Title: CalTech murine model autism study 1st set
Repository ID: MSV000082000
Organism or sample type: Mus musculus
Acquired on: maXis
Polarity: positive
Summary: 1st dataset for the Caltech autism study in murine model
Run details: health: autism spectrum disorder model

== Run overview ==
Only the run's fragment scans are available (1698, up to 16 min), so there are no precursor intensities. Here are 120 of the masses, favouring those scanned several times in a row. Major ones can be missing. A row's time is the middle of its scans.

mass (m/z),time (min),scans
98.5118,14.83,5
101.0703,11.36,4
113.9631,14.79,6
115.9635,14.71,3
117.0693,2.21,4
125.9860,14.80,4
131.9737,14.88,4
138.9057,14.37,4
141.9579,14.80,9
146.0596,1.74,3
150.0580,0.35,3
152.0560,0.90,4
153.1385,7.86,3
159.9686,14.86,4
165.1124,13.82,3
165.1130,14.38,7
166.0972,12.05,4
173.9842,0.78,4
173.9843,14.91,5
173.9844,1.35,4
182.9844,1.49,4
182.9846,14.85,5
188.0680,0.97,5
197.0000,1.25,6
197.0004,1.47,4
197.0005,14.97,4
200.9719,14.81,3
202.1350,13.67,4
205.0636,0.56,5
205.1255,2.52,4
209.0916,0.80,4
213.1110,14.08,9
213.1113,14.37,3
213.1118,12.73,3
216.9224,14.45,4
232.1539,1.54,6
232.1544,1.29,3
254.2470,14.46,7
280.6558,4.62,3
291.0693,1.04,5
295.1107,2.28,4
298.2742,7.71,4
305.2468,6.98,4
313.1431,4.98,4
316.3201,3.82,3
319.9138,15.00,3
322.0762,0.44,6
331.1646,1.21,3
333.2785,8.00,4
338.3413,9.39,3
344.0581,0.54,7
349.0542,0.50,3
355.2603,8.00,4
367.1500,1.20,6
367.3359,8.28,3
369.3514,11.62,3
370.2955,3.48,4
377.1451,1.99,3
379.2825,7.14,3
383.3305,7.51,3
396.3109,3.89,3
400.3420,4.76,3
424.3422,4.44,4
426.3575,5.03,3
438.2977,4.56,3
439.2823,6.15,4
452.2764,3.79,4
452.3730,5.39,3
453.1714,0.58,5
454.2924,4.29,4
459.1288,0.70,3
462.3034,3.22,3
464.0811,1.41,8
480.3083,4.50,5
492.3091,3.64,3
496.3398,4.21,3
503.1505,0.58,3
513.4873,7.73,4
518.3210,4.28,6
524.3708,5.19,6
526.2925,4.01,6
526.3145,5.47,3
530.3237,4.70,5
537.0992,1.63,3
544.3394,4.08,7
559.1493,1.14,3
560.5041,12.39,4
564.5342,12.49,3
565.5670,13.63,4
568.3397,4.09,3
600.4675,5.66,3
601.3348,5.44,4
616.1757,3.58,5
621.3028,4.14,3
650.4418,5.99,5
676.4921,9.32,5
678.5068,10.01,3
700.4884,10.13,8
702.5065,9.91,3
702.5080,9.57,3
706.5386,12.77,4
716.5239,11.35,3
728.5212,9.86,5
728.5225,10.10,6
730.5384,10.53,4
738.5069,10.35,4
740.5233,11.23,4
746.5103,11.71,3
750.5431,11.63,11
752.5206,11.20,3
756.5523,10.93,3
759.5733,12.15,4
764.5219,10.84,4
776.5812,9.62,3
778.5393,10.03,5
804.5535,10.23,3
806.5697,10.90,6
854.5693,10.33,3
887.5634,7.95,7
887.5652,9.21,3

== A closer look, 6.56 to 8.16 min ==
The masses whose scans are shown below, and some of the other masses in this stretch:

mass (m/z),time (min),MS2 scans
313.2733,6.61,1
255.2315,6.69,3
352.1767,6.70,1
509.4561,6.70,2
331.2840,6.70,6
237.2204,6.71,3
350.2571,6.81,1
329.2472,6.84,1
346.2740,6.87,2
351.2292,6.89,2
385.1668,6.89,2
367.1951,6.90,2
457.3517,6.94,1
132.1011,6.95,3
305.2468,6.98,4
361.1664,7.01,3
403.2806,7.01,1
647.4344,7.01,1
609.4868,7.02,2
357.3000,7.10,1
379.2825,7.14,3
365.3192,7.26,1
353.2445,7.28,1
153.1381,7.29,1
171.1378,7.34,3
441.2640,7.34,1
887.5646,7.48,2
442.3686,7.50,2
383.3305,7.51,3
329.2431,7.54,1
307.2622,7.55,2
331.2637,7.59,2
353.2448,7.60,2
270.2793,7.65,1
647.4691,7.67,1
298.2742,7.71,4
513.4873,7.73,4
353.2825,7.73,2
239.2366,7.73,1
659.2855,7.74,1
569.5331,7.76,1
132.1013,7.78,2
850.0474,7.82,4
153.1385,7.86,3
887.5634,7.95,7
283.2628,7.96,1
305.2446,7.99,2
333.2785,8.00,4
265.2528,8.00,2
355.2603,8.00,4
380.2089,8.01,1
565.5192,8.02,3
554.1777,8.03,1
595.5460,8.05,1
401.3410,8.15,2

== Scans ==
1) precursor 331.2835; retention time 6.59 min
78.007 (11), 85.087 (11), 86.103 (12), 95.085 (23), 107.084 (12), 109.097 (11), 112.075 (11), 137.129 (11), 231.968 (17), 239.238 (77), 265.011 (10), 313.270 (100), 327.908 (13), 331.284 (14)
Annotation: Likely formula C19H38O4 ([M+H]+, ion C19H39O4+).

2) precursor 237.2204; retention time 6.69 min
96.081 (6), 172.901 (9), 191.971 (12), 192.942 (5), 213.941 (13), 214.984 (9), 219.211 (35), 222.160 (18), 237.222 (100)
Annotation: Best ion formula, uncertain: C16H29O+. This scan alone may not settle the call.

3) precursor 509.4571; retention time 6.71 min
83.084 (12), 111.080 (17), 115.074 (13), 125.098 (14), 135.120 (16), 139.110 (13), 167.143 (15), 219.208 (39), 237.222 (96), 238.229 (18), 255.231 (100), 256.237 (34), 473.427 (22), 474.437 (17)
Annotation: Ion formula C32H61O4+; adduct and structure open. This scan alone may not settle the call.
Peak formulas, by exact mass: 255.231 C16H31O2+; 237.222 C16H29O+; 167.143 C11H19O+; 139.110 C9H15O+; 111.080 C7H11O+

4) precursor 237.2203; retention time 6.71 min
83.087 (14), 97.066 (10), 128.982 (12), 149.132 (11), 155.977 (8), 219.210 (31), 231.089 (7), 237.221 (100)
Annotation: Likely formula C16H28O ([M+H]+, ion C16H29O+).

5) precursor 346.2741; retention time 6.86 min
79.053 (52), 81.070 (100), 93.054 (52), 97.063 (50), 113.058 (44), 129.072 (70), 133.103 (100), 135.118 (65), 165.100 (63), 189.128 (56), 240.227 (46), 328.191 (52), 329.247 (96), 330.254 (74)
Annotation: Ion formula C22H36NO2+; adduct and structure open. Some main peaks are unassigned, so the spectrum may be mixed.

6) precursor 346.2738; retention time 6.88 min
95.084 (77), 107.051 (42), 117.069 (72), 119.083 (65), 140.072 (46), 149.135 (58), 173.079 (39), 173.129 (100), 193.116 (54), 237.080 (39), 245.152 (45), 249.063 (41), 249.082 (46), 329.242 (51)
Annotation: Best ion formula, uncertain: C22H36NO2+. Some main peaks are unassigned, so the spectrum may be mixed.

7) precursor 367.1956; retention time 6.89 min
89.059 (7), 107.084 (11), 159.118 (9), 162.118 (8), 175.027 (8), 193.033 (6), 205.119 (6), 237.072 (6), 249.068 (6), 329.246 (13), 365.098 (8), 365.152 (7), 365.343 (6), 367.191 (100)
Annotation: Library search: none. Formula: undetermined.

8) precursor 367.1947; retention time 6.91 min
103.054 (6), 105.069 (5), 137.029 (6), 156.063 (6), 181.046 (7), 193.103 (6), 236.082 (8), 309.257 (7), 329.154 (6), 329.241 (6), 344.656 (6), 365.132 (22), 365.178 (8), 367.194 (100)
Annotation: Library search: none. Formula: undetermined. By mass alone: 105.069 C8H9+, 103.054 C8H7+.

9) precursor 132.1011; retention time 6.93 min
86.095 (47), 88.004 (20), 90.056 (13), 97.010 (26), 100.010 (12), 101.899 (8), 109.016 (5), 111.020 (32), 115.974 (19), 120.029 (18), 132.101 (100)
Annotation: Likely formula C6H13NO2 ([M+H]+, ion C6H14NO2+).

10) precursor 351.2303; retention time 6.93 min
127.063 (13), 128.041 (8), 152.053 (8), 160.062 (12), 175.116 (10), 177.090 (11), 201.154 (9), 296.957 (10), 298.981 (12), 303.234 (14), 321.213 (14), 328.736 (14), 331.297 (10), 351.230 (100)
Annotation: Best ion formula, uncertain: C22H32NaO2+. Another ion of the same compound would help confirm this.

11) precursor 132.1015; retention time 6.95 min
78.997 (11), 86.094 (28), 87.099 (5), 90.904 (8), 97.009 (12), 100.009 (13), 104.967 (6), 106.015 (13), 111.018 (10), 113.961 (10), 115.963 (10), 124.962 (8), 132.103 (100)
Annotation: Best ion formula, uncertain: C6H14NO2+.

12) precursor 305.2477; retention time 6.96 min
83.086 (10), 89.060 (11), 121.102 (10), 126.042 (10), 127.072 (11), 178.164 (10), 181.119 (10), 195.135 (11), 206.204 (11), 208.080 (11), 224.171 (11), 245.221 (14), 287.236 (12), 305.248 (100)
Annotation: Best ion formula, uncertain: C20H33O2+.

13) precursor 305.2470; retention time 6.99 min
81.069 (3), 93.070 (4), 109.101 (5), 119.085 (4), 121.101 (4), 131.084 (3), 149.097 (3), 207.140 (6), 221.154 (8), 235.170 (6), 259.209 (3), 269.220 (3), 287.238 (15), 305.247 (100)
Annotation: Ion formula C20H33O2+; adduct and structure open.

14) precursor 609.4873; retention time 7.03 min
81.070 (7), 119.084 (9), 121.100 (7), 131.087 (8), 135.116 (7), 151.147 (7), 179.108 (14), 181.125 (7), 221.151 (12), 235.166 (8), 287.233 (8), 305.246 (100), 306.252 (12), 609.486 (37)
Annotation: Best ion formula, uncertain: C40H65O4+.
Peak formulas, by exact mass: 609.486 C40H65O4+ (precursor); 305.246 C20H33O2+; 151.147 C11H19+; 135.116 C10H15+; 121.100 C9H13+; 81.070 C6H9+

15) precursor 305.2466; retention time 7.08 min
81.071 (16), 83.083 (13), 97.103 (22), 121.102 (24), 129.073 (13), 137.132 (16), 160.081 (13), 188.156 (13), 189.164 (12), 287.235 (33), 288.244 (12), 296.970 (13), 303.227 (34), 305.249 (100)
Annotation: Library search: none. Formula: undetermined. Precursor loses H2O to 287.235. By mass alone: 137.132 C10H17+.

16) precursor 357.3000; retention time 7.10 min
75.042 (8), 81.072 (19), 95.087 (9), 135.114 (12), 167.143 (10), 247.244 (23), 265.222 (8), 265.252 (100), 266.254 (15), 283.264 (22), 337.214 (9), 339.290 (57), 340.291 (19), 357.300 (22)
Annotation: Likely the lipid MG 18:1 (C21H40O4, [M+H]+).

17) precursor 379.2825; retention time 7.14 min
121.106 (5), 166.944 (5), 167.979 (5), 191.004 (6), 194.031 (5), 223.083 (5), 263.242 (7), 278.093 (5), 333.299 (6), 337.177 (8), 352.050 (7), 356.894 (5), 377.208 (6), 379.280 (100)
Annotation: Elutes with scan 16, and the two masses fit one molecule, C21H40O4, as [M+H]+ there and [M+Na]+ here. So this ion is probably C21H40NaO4+.

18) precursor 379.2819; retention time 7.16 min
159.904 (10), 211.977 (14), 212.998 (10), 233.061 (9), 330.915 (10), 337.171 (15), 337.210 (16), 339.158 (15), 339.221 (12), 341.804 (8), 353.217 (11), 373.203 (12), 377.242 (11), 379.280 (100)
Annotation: Elutes with scan 16, and together they fit one molecule, C21H40O4, as [M+H]+ there and [M+Na]+ here. So this ion is probably C21H40NaO4+.

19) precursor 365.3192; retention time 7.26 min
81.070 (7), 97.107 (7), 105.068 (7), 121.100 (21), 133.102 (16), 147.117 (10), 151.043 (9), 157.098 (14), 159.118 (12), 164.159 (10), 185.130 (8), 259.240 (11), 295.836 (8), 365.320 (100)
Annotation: Best ion formula, uncertain: C27H41+. This spectrum alone may not be enough to confirm it.

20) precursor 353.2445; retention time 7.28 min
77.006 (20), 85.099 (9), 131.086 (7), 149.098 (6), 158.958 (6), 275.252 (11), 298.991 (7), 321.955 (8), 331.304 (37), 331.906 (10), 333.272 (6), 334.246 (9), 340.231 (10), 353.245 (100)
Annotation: Ion formula C22H34NaO2+; adduct and structure open. Another ion of the same compound would help confirm this.

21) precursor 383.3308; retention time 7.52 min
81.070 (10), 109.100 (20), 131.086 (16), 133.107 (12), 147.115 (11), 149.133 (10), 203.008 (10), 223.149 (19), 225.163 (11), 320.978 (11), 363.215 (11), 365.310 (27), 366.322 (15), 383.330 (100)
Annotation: Best ion formula, uncertain: C27H43O+.

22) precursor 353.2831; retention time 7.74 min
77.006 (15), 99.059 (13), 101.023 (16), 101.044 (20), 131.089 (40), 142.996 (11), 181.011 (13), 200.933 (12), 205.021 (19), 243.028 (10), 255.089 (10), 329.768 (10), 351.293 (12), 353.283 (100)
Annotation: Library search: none. Formula: undetermined. By mass alone: 142.996 C5H3O5+, 101.023 C4H5O3+.

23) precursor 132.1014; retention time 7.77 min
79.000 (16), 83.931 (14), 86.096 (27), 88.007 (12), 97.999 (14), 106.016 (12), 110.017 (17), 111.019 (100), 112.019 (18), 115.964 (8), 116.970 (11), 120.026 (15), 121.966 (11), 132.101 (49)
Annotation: Likely formula C6H13NO2 ([M+H]+, ion C6H14NO2+). Some main peaks are unassigned, so the spectrum may be mixed.

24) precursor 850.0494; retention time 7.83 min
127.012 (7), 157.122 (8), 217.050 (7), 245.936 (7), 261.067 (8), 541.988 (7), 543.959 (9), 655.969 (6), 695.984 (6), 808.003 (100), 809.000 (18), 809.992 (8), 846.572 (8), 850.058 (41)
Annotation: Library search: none. Formula: undetermined. Precursor loses C3H6 to 808.003. By mass alone: 157.122 C9H17O2+.

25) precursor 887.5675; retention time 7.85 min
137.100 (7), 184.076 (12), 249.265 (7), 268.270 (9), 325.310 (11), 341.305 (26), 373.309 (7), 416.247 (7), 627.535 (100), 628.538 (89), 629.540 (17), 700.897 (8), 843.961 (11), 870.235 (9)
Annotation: Likely the lipid PI 38:4 (C47H83O13P, [M+H]+). This scan alone may not settle the call.
Peak formulas, by exact mass: 627.535 C41H71O4+; 373.309 C25H41O2+; 341.305 C21H41O3+; 325.310 C21H41O2+

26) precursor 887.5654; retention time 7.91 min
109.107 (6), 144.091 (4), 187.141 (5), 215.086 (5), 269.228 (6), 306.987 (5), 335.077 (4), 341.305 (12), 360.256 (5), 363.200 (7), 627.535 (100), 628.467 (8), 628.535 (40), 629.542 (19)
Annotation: Likely the lipid PI 38:4 (C47H83O13P, [M+H]+).
Peak formulas, by exact mass: 627.535 C41H71O4+; 363.200 C17H31O8+; 341.305 C21H41O3+; 335.077 C16H15O8+; 215.086 C17H11+

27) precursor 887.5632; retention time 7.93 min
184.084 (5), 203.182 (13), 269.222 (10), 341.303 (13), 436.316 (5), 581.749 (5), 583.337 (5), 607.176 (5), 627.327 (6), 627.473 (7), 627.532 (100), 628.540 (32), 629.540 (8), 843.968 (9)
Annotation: Likely formula C47H83O13P ([M+H]+, ion C47H84O13P+).
Peak formulas, by exact mass: 628.540 C41H72O4+•; 627.532 C41H71O4+; 627.473 C36H68O6P+; 627.327 C32H52O10P+; 583.337 C31H52O8P+; 341.303 C21H41O3+

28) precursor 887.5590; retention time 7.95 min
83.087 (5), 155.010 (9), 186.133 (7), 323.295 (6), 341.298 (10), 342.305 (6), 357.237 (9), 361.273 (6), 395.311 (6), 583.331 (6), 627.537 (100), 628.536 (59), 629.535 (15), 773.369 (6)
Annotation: Best ion formula, uncertain: C47H84O13P+. This scan alone may not settle the call.

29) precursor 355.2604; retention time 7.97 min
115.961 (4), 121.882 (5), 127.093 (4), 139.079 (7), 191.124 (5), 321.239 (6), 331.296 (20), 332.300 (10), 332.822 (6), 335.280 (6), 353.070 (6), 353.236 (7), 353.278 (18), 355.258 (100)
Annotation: Ion formula C22H36NaO2+; adduct and structure open. Another ion of the same compound would help confirm this.

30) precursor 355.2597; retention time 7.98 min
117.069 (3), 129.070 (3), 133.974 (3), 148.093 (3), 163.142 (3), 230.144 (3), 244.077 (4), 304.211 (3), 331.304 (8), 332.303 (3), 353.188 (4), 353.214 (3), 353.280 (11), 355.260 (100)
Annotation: Ion formula C22H36NaO2+; adduct and structure open. Another ion of the same compound would help confirm this.

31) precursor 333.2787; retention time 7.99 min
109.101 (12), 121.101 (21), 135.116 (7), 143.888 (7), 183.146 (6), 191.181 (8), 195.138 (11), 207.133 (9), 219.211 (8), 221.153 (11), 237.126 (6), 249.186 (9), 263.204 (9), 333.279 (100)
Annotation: A weak lead: FA 22:4, C22H36O2, [M+H]+.

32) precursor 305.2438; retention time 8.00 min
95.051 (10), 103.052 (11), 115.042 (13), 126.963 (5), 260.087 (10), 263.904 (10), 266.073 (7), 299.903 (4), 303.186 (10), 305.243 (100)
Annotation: Best ion formula, uncertain: C18H34NaO2+. Another ion of the same compound would help confirm this.

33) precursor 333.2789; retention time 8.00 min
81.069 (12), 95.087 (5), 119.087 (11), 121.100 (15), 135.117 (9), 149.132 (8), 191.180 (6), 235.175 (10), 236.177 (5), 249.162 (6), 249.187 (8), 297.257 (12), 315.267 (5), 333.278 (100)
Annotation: Ion formula C22H37O2+; adduct and structure open.

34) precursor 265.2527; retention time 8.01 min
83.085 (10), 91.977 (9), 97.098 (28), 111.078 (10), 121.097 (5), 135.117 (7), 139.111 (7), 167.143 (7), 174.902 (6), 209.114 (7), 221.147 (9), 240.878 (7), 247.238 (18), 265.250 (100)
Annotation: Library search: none. Formula: undetermined. By mass alone: 167.143 C11H19O+, 135.117 C10H15+, 83.085 C6H11+.

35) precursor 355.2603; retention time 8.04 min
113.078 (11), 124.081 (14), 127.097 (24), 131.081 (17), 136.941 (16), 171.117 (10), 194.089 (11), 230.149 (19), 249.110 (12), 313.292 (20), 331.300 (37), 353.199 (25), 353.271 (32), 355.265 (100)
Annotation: Comes out with scan 31, and together they fit one molecule, C22H36O2, as [M+H]+ there and [M+Na]+ here. From this scan alone: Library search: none. Formula: undetermined. By mass alone: 131.081 C5H11N2O2+, 127.097 C5H11N4+.

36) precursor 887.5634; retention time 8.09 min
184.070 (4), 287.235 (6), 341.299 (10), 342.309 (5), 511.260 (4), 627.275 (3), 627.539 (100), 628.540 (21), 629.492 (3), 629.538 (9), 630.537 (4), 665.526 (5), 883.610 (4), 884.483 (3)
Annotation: Best ion formula, uncertain: C47H84O13P+. This scan alone may not settle the call.

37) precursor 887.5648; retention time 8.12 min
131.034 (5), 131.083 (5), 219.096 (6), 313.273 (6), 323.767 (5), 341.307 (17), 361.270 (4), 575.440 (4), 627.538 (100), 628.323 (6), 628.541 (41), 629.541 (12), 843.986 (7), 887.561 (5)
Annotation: Best ion formula, uncertain: C47H84O13P+. This scan alone may not settle the call.

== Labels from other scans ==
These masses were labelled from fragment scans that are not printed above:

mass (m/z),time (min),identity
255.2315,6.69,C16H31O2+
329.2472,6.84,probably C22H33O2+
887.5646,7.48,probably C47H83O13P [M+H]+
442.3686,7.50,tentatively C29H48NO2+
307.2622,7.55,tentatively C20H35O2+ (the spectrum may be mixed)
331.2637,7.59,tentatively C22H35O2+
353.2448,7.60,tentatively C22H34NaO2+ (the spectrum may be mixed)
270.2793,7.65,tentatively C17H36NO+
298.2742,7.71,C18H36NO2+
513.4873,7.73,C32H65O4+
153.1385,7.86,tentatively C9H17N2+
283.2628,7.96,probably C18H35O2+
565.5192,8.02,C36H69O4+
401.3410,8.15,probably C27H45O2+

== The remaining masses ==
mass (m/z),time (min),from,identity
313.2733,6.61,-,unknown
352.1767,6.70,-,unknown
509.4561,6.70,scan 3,probably C32H61O4+
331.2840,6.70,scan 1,probably C19H38O4 [M+H]+
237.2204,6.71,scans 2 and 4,probably C16H28O [M+H]+
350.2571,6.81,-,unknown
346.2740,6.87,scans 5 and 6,probably C22H36NO2+ (the spectrum may be mixed)
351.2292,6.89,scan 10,tentatively C22H32NaO2+
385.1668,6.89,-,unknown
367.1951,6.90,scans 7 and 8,unknown
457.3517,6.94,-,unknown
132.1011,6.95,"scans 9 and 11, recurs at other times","probably C6H13NO2 [M+H]+ (perhaps background, or a peak's tail)"
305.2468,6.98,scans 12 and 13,tentatively C20H33O2+
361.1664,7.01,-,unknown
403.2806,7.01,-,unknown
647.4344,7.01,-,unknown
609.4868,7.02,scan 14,tentatively C40H65O4+
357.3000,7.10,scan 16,"likely MG 18:1, C21H40O4 [M+H]+"
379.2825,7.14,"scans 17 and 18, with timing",probably [M+Na]+ of the molecule that gives 357.3000 (likely MG 18:1)
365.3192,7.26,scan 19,tentatively C27H41+
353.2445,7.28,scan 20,probably C22H34NaO2+
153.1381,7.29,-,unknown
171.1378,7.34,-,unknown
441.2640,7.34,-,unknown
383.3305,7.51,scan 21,tentatively C27H43O+
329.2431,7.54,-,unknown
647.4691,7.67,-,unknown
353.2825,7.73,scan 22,unknown
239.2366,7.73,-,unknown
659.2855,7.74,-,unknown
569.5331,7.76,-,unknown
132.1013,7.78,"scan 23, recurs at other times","probably C6H13NO2 [M+H]+ (the spectrum may be mixed) (perhaps background, or a peak's tail)"
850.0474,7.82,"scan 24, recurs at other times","unknown (perhaps background, or a peak's tail)"
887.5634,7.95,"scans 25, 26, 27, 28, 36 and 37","likely PI 38:4, C47H83O13P [M+H]+"
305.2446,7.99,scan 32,tentatively C18H34NaO2+
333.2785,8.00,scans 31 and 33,"tentatively FA 22:4, C22H36O2 [M+H]+"
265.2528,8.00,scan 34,unknown
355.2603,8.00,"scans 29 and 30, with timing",probably [M+Na]+ of the molecule that gives 333.2785 (tentatively FA 22:4)
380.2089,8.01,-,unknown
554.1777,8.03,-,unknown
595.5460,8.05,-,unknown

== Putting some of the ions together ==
- At 7.10 min, 2 masses probably come from one molecule, likely MG 18:1 (C21H40O4): 357.3000 [M+H]+ and 379.2825 [M+Na]+.
- At 8.00 min, 2 masses probably come from one molecule, tentatively FA 22:4 (C22H36O2): 333.2785 [M+H]+ and 355.2603 [M+Na]+.